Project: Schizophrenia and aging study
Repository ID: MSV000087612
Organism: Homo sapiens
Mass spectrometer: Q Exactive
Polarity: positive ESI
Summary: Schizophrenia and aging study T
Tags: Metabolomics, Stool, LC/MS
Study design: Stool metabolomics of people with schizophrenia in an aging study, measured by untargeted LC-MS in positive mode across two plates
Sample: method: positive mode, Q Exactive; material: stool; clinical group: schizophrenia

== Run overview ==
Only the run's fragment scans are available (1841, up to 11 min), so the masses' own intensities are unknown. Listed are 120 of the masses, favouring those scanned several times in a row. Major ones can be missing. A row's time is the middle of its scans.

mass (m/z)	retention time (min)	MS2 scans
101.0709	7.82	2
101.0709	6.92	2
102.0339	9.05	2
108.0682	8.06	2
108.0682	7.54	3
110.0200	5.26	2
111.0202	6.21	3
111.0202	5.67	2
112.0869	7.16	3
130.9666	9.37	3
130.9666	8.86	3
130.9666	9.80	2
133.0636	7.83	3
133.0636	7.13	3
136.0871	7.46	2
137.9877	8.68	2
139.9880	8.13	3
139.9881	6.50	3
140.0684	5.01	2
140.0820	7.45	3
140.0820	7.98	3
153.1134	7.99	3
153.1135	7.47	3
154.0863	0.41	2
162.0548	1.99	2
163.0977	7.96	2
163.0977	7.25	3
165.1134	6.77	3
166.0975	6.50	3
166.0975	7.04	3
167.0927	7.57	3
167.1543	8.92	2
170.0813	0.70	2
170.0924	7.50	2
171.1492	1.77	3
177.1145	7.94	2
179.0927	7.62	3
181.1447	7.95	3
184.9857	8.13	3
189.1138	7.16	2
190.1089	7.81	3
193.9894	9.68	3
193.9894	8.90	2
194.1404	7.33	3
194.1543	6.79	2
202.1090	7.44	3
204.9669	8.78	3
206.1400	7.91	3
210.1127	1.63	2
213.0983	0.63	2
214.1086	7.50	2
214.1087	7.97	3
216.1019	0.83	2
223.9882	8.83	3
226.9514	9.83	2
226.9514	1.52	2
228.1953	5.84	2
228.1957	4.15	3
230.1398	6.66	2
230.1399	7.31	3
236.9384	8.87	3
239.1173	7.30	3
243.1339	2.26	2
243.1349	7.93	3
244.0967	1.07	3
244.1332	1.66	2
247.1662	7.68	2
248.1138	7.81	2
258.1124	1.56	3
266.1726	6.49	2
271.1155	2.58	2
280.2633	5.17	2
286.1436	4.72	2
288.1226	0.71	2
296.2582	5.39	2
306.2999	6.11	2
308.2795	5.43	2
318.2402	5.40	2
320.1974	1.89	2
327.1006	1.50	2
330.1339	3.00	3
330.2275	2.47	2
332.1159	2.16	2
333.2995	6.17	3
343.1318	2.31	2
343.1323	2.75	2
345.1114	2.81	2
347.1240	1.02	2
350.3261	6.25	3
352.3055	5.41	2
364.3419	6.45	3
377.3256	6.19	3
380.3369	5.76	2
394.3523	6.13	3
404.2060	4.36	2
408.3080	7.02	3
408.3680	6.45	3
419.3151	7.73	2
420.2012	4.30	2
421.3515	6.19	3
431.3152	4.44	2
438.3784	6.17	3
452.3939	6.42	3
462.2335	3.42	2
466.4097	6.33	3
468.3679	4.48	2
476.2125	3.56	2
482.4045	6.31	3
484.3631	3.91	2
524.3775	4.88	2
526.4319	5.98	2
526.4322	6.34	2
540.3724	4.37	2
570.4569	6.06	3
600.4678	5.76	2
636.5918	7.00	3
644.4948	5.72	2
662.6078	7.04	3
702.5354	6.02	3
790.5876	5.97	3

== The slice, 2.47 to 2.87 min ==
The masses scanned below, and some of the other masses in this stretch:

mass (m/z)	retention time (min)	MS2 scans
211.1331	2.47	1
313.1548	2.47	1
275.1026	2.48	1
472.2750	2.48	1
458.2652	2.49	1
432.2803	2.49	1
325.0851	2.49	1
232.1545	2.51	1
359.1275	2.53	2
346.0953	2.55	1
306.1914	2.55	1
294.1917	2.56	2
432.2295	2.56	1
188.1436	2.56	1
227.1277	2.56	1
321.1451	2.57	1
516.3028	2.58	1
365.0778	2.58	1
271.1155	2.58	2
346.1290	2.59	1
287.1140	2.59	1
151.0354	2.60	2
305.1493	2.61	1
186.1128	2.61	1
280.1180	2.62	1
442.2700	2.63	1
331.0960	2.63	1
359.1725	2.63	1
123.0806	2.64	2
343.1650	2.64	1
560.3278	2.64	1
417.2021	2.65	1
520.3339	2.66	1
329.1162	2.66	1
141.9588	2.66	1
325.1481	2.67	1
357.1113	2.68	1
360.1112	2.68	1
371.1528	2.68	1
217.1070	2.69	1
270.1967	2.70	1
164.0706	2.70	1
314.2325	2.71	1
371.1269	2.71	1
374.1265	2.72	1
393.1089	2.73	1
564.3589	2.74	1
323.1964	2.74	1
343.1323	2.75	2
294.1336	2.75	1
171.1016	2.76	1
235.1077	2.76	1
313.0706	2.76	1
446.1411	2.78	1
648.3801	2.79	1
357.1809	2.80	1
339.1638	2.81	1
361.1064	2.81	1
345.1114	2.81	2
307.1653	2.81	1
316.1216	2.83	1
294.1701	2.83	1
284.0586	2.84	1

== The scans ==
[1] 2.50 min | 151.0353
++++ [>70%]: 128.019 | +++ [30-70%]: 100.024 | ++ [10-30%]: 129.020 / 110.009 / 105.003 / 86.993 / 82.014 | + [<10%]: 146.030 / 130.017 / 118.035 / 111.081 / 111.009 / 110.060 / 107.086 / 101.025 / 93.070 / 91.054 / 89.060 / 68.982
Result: Likely magnesium adduct ion: MgC5H7N2O2+. Estimated probability 0.79.

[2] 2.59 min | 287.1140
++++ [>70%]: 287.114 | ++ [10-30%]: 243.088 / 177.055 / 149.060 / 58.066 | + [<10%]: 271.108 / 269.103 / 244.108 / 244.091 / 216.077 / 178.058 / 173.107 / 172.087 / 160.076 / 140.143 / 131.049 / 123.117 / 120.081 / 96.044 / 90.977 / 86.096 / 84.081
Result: Likely 10-(2-hydroxyethyl)-7,8-dimethylbenzo[g]pteridine-2,4-dione, Cc1cc2nc3c(=O)[nH]c(=O)nc-3n(CCO)c2cc1C (C14H14N4O3, [M+H]+). Estimated probability 0.71. Likely class: Pteridines and derivatives.
Chance of each structure for C14H14N4O3 [M+H]+: 10-(2-hydroxyethyl)-7,8-dimethylbenzo[g]pteridine-2,4-dione, Cc1cc2nc3c(=O)[nH]c(=O)nc-3n(CCO)c2cc1C, p=0.71; something else, p=0.29
Assigned peaks: 58.066 = C3H8N+; 84.081 = C5H10N+; 96.044 = C5H6NO+ loss of C9H9N3O2; 120.081 = C8H10N+ loss of C6H5N3O3; 131.049 = C9H7O+ loss of C5H8N4O2; 149.060 = C9H9O2+ loss of C5H6N4O; 160.076 = C10H10NO+ loss of C4H5N3O2; 172.087 = C10H10N3+ loss of C4H5NO3; 173.107 = C11H13N2+ loss of C3H2N2O3; 177.055 = C10H9O3+ loss of C4H6N4; 216.077 = C11H10N3O2+ loss of C3H5NO; 243.088 = C12H11N4O2+ loss of C2H4O; 244.108 = C13H14N3O2+ loss of HNCO; 269.103 = C14H13N4O2+ loss of H2O; 287.114 = precursor

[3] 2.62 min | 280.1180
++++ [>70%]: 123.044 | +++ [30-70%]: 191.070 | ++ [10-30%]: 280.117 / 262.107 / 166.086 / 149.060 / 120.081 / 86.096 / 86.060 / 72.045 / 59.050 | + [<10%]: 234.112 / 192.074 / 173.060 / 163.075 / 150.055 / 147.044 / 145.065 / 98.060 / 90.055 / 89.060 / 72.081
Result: Ion formula C14H18NO5+; adduct and structure open. Estimated probability 0.97.
Assigned peaks: 59.050 = C3H7O+; 72.045 = C3H6NO+; 72.081 = C4H10N+; 86.060 = C4H8NO+ loss of C10H10O4; 86.096 = C5H12N+ loss of C9H6O5; 89.060 = C4H9O2+ loss of C10H9NO3; 90.055 = C3H8NO2+ loss of C11H10O3; 98.060 = C5H8NO+ loss of C9H10O4; 120.081 = C8H10N+ loss of C6H8O5; 123.044 = C7H7O2+ loss of C7H11NO3; 145.065 = C10H9O+ loss of C4H9NO4; 147.044 = C9H7O2+ loss of C5H11NO3; 149.060 = C9H9O2+ loss of C5H9NO3; 150.055 = C8H8NO2+ loss of C6H10O3; 163.075 = C10H11O2+ loss of C4H7NO3; 166.086 = C9H12NO2+ loss of C5H6O3; 173.060 = C11H9O2+ loss of C3H9NO3; 191.070 = C11H11O3+ loss of C3H7NO2; 234.112 = C13H16NO3+ loss of CH2O2; 262.107 = C14H16NO4+ loss of H2O; 280.117 = precursor

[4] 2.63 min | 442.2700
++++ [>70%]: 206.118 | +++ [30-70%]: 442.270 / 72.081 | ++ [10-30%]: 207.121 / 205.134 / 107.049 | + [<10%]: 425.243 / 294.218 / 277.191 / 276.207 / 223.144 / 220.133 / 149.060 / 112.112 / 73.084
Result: Ion C25H36N3O4+, likely [M+H]+ of C25H35N3O4; structure open. Estimated probability 0.96. Likely class: Phenols.
Chance of each structure for C25H35N3O4 [M+H]+: NCCCCN(CCCNC(=O)CCc1ccc(O)cc1)C(=O)CCc1ccc(O)cc1 (in silico), p=0.17; O=C(CCc1ccc(O)cc1)NCCCCNCCCNC(=O)CCc1ccc(O)cc1 (in silico), p=0.03; something else, p=0.80
Assigned peaks: 72.081 = C4H10N+; 107.049 = C7H7O+; 149.060 = C9H9O2+; 205.134 = C12H17N2O+; 206.118 = C12H16NO2+; 220.133 = C13H18NO2+; 276.207 = C16H26N3O+ loss of C9H10O3; 277.191 = C16H25N2O2+ loss of C9H11NO2; 294.218 = C16H28N3O2+ loss of C9H8O2; 425.243 = C25H33N2O4+ loss of NH3; 442.270 = precursor

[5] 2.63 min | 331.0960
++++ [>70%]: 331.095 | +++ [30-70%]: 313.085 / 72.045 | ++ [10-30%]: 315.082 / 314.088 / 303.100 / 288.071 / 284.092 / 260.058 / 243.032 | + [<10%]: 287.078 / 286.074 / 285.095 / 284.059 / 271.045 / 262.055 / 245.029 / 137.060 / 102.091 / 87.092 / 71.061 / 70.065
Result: Mass differences fit H2O to 313.085, CO to 303.100, CH3NO to 286.074. By mass alone: 137.060 C8H9O2+, 102.091 C5H12NO+, 87.092 C4H11N2+, 72.045 C3H6NO+, 71.061 C3H7N2+, 70.065 C4H8N+. Ranked ion formulas (unconfirmed): C13H19N2O6S+, score 0.34. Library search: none.

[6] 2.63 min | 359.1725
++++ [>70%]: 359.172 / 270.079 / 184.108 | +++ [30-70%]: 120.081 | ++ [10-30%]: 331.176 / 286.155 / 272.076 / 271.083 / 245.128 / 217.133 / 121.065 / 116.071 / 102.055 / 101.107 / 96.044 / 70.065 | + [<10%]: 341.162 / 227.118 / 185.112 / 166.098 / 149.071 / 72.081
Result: By mass alone: 166.098 C8H12N3O+, 121.065 C8H9O+, 120.081 C8H10N+, 116.071 C5H10NO2+, 102.055 C4H8NO2+, 101.107 C5H13N2+, 96.044 C5H6NO+, 72.081 C4H10N+, 70.065 C4H8N+. Ranked ion formulas (unconfirmed): C18H23N4O4+, score 0.46. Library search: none.

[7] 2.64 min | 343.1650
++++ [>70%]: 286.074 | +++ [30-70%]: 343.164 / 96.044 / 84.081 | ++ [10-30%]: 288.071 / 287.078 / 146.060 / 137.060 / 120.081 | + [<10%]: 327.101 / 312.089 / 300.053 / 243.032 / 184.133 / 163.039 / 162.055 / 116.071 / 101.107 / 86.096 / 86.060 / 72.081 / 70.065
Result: Ion formula C19H23N2O4+; adduct and structure open. This scan alone may not settle the call.

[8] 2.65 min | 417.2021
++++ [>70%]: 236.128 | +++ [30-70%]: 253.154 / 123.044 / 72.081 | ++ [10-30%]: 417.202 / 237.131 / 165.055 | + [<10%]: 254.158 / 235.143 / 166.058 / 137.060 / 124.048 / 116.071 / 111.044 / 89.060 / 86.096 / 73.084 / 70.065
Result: Ion C22H29N2O6+, likely [M+H]+ of C22H28N2O6; structure open. Estimated probability 0.98. Likely class: Phenols.
Chance of each structure for C22H28N2O6 [M+H]+: O=C(CCc1ccc(O)c(O)c1)NCCCCNC(=O)CCc1ccc(O)c(O)c1 (in silico), p=0.20; O=C(CCc1ccc(O)cc1O)NCCCCNC(=O)CCc1ccc(O)cc1O, p=0.04; something else, p=0.76
Assigned peaks: 72.081 = C4H10N+; 123.044 = C7H7O2+; 165.055 = C9H9O3+; 235.143 = C13H19N2O2+ loss of C9H10O4; 236.128 = C13H18NO3+ loss of C9H11NO3; 253.154 = C13H21N2O3+ loss of C9H8O3; 417.202 = precursor

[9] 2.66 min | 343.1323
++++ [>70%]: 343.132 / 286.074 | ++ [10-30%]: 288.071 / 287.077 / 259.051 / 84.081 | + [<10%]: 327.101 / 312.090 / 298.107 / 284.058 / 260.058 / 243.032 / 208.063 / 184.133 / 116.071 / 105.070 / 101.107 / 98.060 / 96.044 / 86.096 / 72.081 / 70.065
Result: Tentative composition C18H20ClN4O+. Estimated probability 0.58.
Chance of each structure for C18H19ClN4O [M+H]+: CN1CCN(C2=Nc3cc(Cl)ccc3Nc3ccc(O)cc32)CC1, p=0.13; CN1CCN(C2=Nc3cc(Cl)cc(O)c3Nc3ccccc32)CC1, p=0.07; CN1CCN(C2=Nc3cc(Cl)c(O)cc3Nc3ccccc32)CC1, p=0.04; something else, p=0.76
Assigned peaks: 72.081 = C4H10N+; 84.081 = C5H10N+; 86.096 = C5H12N+; 96.044 = C5H6NO+; 105.070 = C8H9+; 243.032 = C13H8ClN2O+ loss of C5H12N2; 259.051 = C13H10ClN3O+•; 260.058 = C13H11ClN3O+ loss of C5H9N; 286.074 = C15H13ClN3O+ loss of C3H7N; 312.090 = C17H15ClN3O+ loss of CH5N; 343.132 = precursor

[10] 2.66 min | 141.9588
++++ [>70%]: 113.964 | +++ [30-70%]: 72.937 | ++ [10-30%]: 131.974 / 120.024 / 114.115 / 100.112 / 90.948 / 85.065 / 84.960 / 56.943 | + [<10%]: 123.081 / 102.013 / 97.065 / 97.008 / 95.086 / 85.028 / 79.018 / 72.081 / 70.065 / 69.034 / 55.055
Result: Reads as inorganic or metal-containing ion. Estimated probability 0.80.

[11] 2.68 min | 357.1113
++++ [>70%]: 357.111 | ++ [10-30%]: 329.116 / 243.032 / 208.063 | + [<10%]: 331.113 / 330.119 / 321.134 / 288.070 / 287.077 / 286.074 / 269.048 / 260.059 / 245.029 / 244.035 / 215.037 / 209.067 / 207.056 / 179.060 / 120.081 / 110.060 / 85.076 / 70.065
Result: Mass differences fit CO to 329.116. By mass alone: 110.060 C6H8NO+, 85.076 C4H9N2+, 70.065 C4H8N+. Ranked ion formulas (unconfirmed): C18H18ClN4O2+, score 0.30; C15H21N2O6S+, score 0.14. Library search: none.

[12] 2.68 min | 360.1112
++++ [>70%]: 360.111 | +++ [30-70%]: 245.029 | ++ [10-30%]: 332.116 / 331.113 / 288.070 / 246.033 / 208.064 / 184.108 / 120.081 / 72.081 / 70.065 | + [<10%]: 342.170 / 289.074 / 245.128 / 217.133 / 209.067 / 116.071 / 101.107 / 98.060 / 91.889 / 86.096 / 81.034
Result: Mass differences fit CO to 332.116. By mass alone: 120.081 C8H10N+, 116.071 C5H10NO2+, 101.107 C5H13N2+, 98.060 C5H8NO+, 86.096 C5H12N+, 81.034 C5H5O+, 72.081 C4H10N+, 70.065 C4H8N+. Formula: undetermined. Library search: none.

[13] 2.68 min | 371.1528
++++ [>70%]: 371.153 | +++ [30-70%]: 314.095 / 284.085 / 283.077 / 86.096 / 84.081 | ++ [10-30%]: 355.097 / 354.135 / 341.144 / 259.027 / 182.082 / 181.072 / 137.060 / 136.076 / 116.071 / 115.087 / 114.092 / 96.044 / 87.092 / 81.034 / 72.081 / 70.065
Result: Mass differences fit CH2O to 341.144. By mass alone: 137.060 C8H9O2+, 136.076 C8H10NO+, 116.071 C5H10NO2+, 115.087 C5H11N2O+, 114.092 C6H12NO+, 96.044 C5H6NO+, 87.092 C4H11N2+, 86.096 C5H12N+, 84.081 C5H10N+, 81.034 C5H5O+, 72.081 C4H10N+, 70.065 C4H8N+. Formula: undetermined. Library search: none.

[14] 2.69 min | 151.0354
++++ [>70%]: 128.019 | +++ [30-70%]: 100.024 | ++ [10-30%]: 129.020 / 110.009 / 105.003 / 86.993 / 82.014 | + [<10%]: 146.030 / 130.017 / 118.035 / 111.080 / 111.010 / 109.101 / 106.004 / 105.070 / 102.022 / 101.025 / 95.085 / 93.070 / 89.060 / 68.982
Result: Likely magnesium adduct ion: MgC5H7N2O2+. Estimated probability 0.79.

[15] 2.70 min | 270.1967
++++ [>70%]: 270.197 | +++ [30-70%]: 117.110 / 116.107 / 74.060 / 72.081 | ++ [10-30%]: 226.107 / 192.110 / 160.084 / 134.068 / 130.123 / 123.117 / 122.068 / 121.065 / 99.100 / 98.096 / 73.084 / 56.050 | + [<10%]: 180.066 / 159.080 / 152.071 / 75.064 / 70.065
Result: By mass alone: 123.117 C9H15+, 98.096 C6H12N+, 72.081 C4H10N+, 70.065 C4H8N+, 56.050 C3H6N+. Formula: undetermined. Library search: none.

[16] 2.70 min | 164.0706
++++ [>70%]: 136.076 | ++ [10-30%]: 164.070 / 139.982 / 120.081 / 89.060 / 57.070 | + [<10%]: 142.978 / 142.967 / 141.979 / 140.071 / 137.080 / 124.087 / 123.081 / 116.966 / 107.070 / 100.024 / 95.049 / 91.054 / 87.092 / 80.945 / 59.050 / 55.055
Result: [M+H-H2O]+ of C9H11NO3; a weak lead is Tyrosine, NC(Cc1ccc(O)cc1)C(=O)O or something close to it. Estimated probability 0.55.
Assigned peaks: 55.055 = C4H7+ loss of C5H3NO2; 120.081 = C8H10N+ loss of CO2; 136.076 = C8H10NO+ loss of CO; 164.070 = precursor

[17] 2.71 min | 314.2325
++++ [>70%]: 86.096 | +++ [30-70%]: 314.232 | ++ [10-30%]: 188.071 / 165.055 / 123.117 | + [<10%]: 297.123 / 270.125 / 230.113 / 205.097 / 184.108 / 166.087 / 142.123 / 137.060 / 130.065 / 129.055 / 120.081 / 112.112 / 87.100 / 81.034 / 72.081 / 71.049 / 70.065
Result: Tentative composition C17H32NO4+. Estimated probability 0.83. Likely class: Carboxylic acids and derivatives.
Assigned peaks: 71.049 = C4H7O+; 72.081 = C4H10N+; 81.034 = C5H5O+; 86.096 = C5H12N+; 123.117 = C9H15+ loss of C8H17NO4; 129.055 = C6H9O3+ loss of C11H23NO; 130.065 = C9H8N+; 137.060 = C8H9O2+; 142.123 = C8H16NO+ loss of C9H16O3; 165.055 = C9H9O3+; 314.232 = precursor

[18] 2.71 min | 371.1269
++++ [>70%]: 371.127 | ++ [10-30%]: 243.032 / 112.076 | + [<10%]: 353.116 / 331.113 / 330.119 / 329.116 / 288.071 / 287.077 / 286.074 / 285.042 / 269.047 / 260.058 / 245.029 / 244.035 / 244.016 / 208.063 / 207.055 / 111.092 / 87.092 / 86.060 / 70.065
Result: Tentative composition C19H20ClN4O2+. This ion alone may not settle the call. Estimated probability 0.54.
Assigned peaks: 70.065 = C4H8N+; 86.060 = C4H8NO+; 87.092 = C4H11N2+; 111.092 = C6H11N2+; 112.076 = C6H10NO+; 207.055 = C13H7N2O+ loss of C6H13ClN2O; 208.063 = C10H11ClN3+ loss of C9H9NO2; 243.032 = C13H8ClN2O+ loss of C6H12N2O; 244.016 = C13H7ClNO2+ loss of C6H13N3; 260.058 = C13H11ClN3O+ loss of C6H9NO; 269.047 = C15H10ClN2O+ loss of C4H10N2O; 285.042 = C15H10ClN2O2+ loss of C4H10N2; 286.074 = C15H13ClN3O+ loss of C4H7NO; 329.116 = C17H18ClN4O+ loss of C2H2O; 353.116 = C19H18ClN4O+ loss of H2O; 371.127 = precursor

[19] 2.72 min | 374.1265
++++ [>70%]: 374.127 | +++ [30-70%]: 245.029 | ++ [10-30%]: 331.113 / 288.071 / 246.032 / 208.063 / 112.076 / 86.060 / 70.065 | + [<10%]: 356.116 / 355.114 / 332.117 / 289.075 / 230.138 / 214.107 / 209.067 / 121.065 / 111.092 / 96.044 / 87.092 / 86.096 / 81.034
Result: Mass differences fit H2O to 356.116, C2H2O to 332.117. By mass alone: 121.065 C8H9O+, 112.076 C6H10NO+, 111.092 C6H11N2+, 96.044 C5H6NO+, 87.092 C4H11N2+, 86.096 C5H12N+, 86.060 C4H8NO+, 81.034 C5H5O+, 70.065 C4H8N+. Formula: undetermined. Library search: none.

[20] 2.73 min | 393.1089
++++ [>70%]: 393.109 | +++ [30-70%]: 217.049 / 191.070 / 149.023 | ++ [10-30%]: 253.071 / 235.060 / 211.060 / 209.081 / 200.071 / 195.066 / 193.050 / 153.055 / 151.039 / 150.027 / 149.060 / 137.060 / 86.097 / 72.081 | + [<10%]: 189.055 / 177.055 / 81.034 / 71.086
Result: Tentative composition C19H19ClN4NaO2+. This ion alone may not settle the call. Estimated probability 0.67.
Assigned peaks: 71.086 = C5H11+; 72.081 = C4H10N+; 81.034 = C5H5O+; 86.097 = C5H12N+; 137.060 = C8H9O2+; 150.027 = C4H5N3NaO2+; 195.066 = C8H13ClN2Na+ loss of C11H6N2O2; 200.071 = C12H10NO2+ loss of C7H9ClN3Na; 211.060 = C8H13ClN2NaO+ loss of C11H6N2O; 393.109 = precursor

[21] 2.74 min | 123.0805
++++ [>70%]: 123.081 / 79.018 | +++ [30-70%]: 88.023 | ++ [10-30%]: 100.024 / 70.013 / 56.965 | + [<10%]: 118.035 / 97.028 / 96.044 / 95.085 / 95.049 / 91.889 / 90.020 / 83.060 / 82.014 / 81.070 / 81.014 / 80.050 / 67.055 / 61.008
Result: Ion C8H11O+, likely [M+H]+ of C8H10O; structure open.

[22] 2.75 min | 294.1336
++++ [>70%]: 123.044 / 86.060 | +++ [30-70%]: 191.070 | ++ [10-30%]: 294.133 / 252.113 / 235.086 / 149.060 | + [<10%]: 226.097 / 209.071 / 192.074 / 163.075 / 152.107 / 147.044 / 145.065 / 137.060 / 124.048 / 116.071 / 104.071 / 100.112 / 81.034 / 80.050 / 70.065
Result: Ion formula C15H20NO5+; adduct and structure open. Estimated probability 1.00.
Assigned peaks: 70.065 = C4H8N+; 80.050 = C5H6N+; 81.034 = C5H5O+; 86.060 = C4H8NO+; 100.112 = C6H14N+ loss of C9H6O5; 104.071 = C4H10NO2+ loss of C11H10O3; 116.071 = C5H10NO2+ loss of C10H10O3; 123.044 = C7H7O2+ loss of C8H13NO3; 137.060 = C8H9O2+ loss of C7H11NO3; 145.065 = C10H9O+ loss of C5H11NO4; 147.044 = C9H7O2+ loss of C6H13NO3; 149.060 = C9H9O2+ loss of C6H11NO3; 152.107 = C9H14NO+ loss of C6H6O4; 163.075 = C10H11O2+ loss of C5H9NO3; 191.070 = C11H11O3+ loss of C4H9NO2; 294.133 = precursor

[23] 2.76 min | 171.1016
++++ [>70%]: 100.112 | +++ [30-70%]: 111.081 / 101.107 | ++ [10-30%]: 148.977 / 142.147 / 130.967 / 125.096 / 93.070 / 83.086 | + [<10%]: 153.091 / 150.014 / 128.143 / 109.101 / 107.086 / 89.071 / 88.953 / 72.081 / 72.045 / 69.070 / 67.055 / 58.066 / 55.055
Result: Ion C9H15O3+, likely [M+H]+ of C9H14O3; structure open. Much of the strong signal is not assigned to this ion.

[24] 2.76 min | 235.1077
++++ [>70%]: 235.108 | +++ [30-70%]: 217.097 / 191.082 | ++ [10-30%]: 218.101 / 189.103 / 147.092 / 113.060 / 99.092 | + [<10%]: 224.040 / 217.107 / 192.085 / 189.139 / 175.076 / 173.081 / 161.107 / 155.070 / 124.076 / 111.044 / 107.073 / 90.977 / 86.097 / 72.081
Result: Tentatively 4-(2-hydroxyethyl)-6,7-dimethyl-1H-quinoxaline-2,3-dione, Cc1cc2[nH]c(=O)c(=O)n(CCO)c2cc1C (C12H14N2O3, [M+H]+). Estimated probability 0.52.
Chance of each structure for C12H14N2O3 [M+H]+: 4-(2-hydroxyethyl)-6,7-dimethyl-1H-quinoxaline-2,3-dione, Cc1cc2[nH]c(=O)c(=O)n(CCO)c2cc1C, p=0.52; something else, p=0.48
Assigned peaks: 72.081 = C4H10N+ loss of C8H5NO3; 99.092 = C5H11N2+ loss of C7H4O3; 111.044 = C6H7O2+ loss of C6H8N2O; 113.060 = C6H9O2+ loss of C6H6N2O; 124.076 = C7H10NO+ loss of C5H5NO2; 147.092 = C9H11N2+ loss of C3H4O3; 155.070 = C8H11O3+ loss of C4H4N2; 161.107 = C10H13N2+ loss of C2H2O3; 175.076 = C11H11O2+ loss of CH4N2O; 189.103 = C11H13N2O+ loss of CH2O2; 191.082 = C10H11N2O2+ loss of C2H4O; 217.097 = C12H13N2O2+ loss of H2O; 235.108 = precursor

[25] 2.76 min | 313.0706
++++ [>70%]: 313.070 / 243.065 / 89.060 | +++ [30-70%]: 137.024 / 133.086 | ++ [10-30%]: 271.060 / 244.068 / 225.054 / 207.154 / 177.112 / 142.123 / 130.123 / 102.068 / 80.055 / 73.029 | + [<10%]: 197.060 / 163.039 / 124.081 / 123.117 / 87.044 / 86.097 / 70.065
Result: Formula only (level 4): C17H12O6, [M+H]+.
Assigned peaks: 73.029 = C3H5O2+; 137.024 = C7H5O3+ loss of C10H8O3; 163.039 = C9H7O3+ loss of C8H6O3; 197.060 = C13H9O2+ loss of C4H4O4; 225.054 = C14H9O3+ loss of C3H4O3; 243.065 = C14H11O4+ loss of C3H2O2; 271.060 = C15H11O5+ loss of C2H2O; 313.070 = precursor

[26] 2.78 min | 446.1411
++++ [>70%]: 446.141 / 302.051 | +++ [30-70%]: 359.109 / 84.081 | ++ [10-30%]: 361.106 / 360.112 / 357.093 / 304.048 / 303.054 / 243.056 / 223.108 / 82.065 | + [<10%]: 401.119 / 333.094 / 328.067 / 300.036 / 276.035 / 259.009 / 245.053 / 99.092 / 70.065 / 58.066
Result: By mass alone: 84.081 C5H10N+, 82.065 C5H8N+, 70.065 C4H8N+. Formula: undetermined. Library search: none.

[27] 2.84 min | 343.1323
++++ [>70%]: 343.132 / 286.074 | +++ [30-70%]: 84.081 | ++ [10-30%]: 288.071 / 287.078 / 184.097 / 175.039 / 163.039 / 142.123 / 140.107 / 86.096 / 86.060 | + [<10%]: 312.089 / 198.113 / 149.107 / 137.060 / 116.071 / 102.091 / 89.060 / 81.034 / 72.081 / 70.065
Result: Ion C18H20ClN4O+, likely [M+H]+ of C18H19ClN4O; structure open. This scan alone may not settle the call. Estimated probability 0.72.
Assigned peaks: 70.065 = C4H8N+; 72.081 = C4H10N+; 81.034 = C5H5O+; 84.081 = C5H10N+; 86.060 = C4H8NO+; 86.096 = C5H12N+; 102.091 = C5H12NO+; 140.107 = C8H14NO+; 142.123 = C8H16NO+; 149.107 = C9H13N2+ loss of C9H7ClN2O; 163.039 = C4H8ClN4O+ loss of C14H12; 175.039 = C5H8ClN4O+ loss of C13H12; 286.074 = C15H13ClN3O+ loss of C3H7N; 312.089 = C17H15ClN3O+ loss of CH5N; 343.132 = precursor

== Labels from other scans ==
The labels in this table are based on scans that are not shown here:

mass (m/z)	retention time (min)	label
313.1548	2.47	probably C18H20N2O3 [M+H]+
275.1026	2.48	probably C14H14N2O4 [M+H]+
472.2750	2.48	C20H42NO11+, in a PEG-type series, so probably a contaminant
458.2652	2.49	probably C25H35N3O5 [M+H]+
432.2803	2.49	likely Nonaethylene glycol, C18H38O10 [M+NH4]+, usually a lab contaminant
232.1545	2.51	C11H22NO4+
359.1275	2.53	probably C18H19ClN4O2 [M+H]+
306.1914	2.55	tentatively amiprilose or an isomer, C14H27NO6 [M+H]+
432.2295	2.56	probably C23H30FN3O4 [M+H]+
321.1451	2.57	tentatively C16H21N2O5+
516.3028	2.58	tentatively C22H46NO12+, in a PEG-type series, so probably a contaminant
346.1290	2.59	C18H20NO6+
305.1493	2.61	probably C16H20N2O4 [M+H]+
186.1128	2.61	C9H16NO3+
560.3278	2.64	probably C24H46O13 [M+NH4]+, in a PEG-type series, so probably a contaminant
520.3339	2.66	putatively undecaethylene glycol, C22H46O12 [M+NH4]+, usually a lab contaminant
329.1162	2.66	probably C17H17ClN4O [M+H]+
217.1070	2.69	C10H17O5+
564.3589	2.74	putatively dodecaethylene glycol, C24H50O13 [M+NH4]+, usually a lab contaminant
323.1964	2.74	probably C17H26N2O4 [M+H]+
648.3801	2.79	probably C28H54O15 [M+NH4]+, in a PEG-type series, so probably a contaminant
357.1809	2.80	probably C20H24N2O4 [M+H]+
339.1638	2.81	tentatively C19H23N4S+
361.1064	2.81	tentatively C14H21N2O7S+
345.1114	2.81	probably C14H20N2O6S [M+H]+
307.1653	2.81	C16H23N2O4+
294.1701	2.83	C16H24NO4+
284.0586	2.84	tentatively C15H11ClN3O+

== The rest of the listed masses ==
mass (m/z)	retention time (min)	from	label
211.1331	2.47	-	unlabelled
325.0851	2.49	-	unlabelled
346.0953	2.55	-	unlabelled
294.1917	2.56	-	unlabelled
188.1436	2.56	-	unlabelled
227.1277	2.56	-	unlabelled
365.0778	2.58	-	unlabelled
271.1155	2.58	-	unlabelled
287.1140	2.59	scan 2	likely 10-(2-hydroxyethyl)-7,8-dimethylbenzo[g]pteridine-2,4-dione, C14H14N4O3 [M+H]+
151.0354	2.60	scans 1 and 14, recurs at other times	probably a magnesium adduct ion (perhaps background, or a peak's tail)
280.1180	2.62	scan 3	C14H18NO5+
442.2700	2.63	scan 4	probably C25H35N3O4 [M+H]+
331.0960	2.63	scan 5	unlabelled
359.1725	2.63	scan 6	unlabelled
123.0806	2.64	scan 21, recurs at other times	probably C8H10O [M+H]+ (perhaps background, or a peak's tail)
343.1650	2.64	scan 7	probably C19H23N2O4+
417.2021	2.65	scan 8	probably C22H28N2O6 [M+H]+
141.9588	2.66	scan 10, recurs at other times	probably an inorganic or metal-containing ion (perhaps background, or a peak's tail)
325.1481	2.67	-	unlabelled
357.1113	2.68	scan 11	unlabelled
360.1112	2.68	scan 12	unlabelled
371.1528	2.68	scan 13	unlabelled
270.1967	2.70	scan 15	unlabelled
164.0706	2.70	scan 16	tentatively Tyrosine or an isomer, C9H11NO3 [M+H-H2O]+
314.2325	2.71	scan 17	tentatively C17H32NO4+
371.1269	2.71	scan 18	tentatively C19H20ClN4O2+
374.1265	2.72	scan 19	unlabelled
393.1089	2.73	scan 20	tentatively C19H19ClN4NaO2+
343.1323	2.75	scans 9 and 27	probably C18H19ClN4O [M+H]+
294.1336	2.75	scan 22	C15H20NO5+
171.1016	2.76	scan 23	probably C9H14O3 [M+H]+ (the spectrum may be mixed)
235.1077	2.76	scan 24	tentatively 4-(2-hydroxyethyl)-6,7-dimethyl-1H-quinoxaline-2,3-dione, C12H14N2O3 [M+H]+
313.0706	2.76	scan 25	probably C17H12O6 [M+H]+
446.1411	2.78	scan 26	unlabelled
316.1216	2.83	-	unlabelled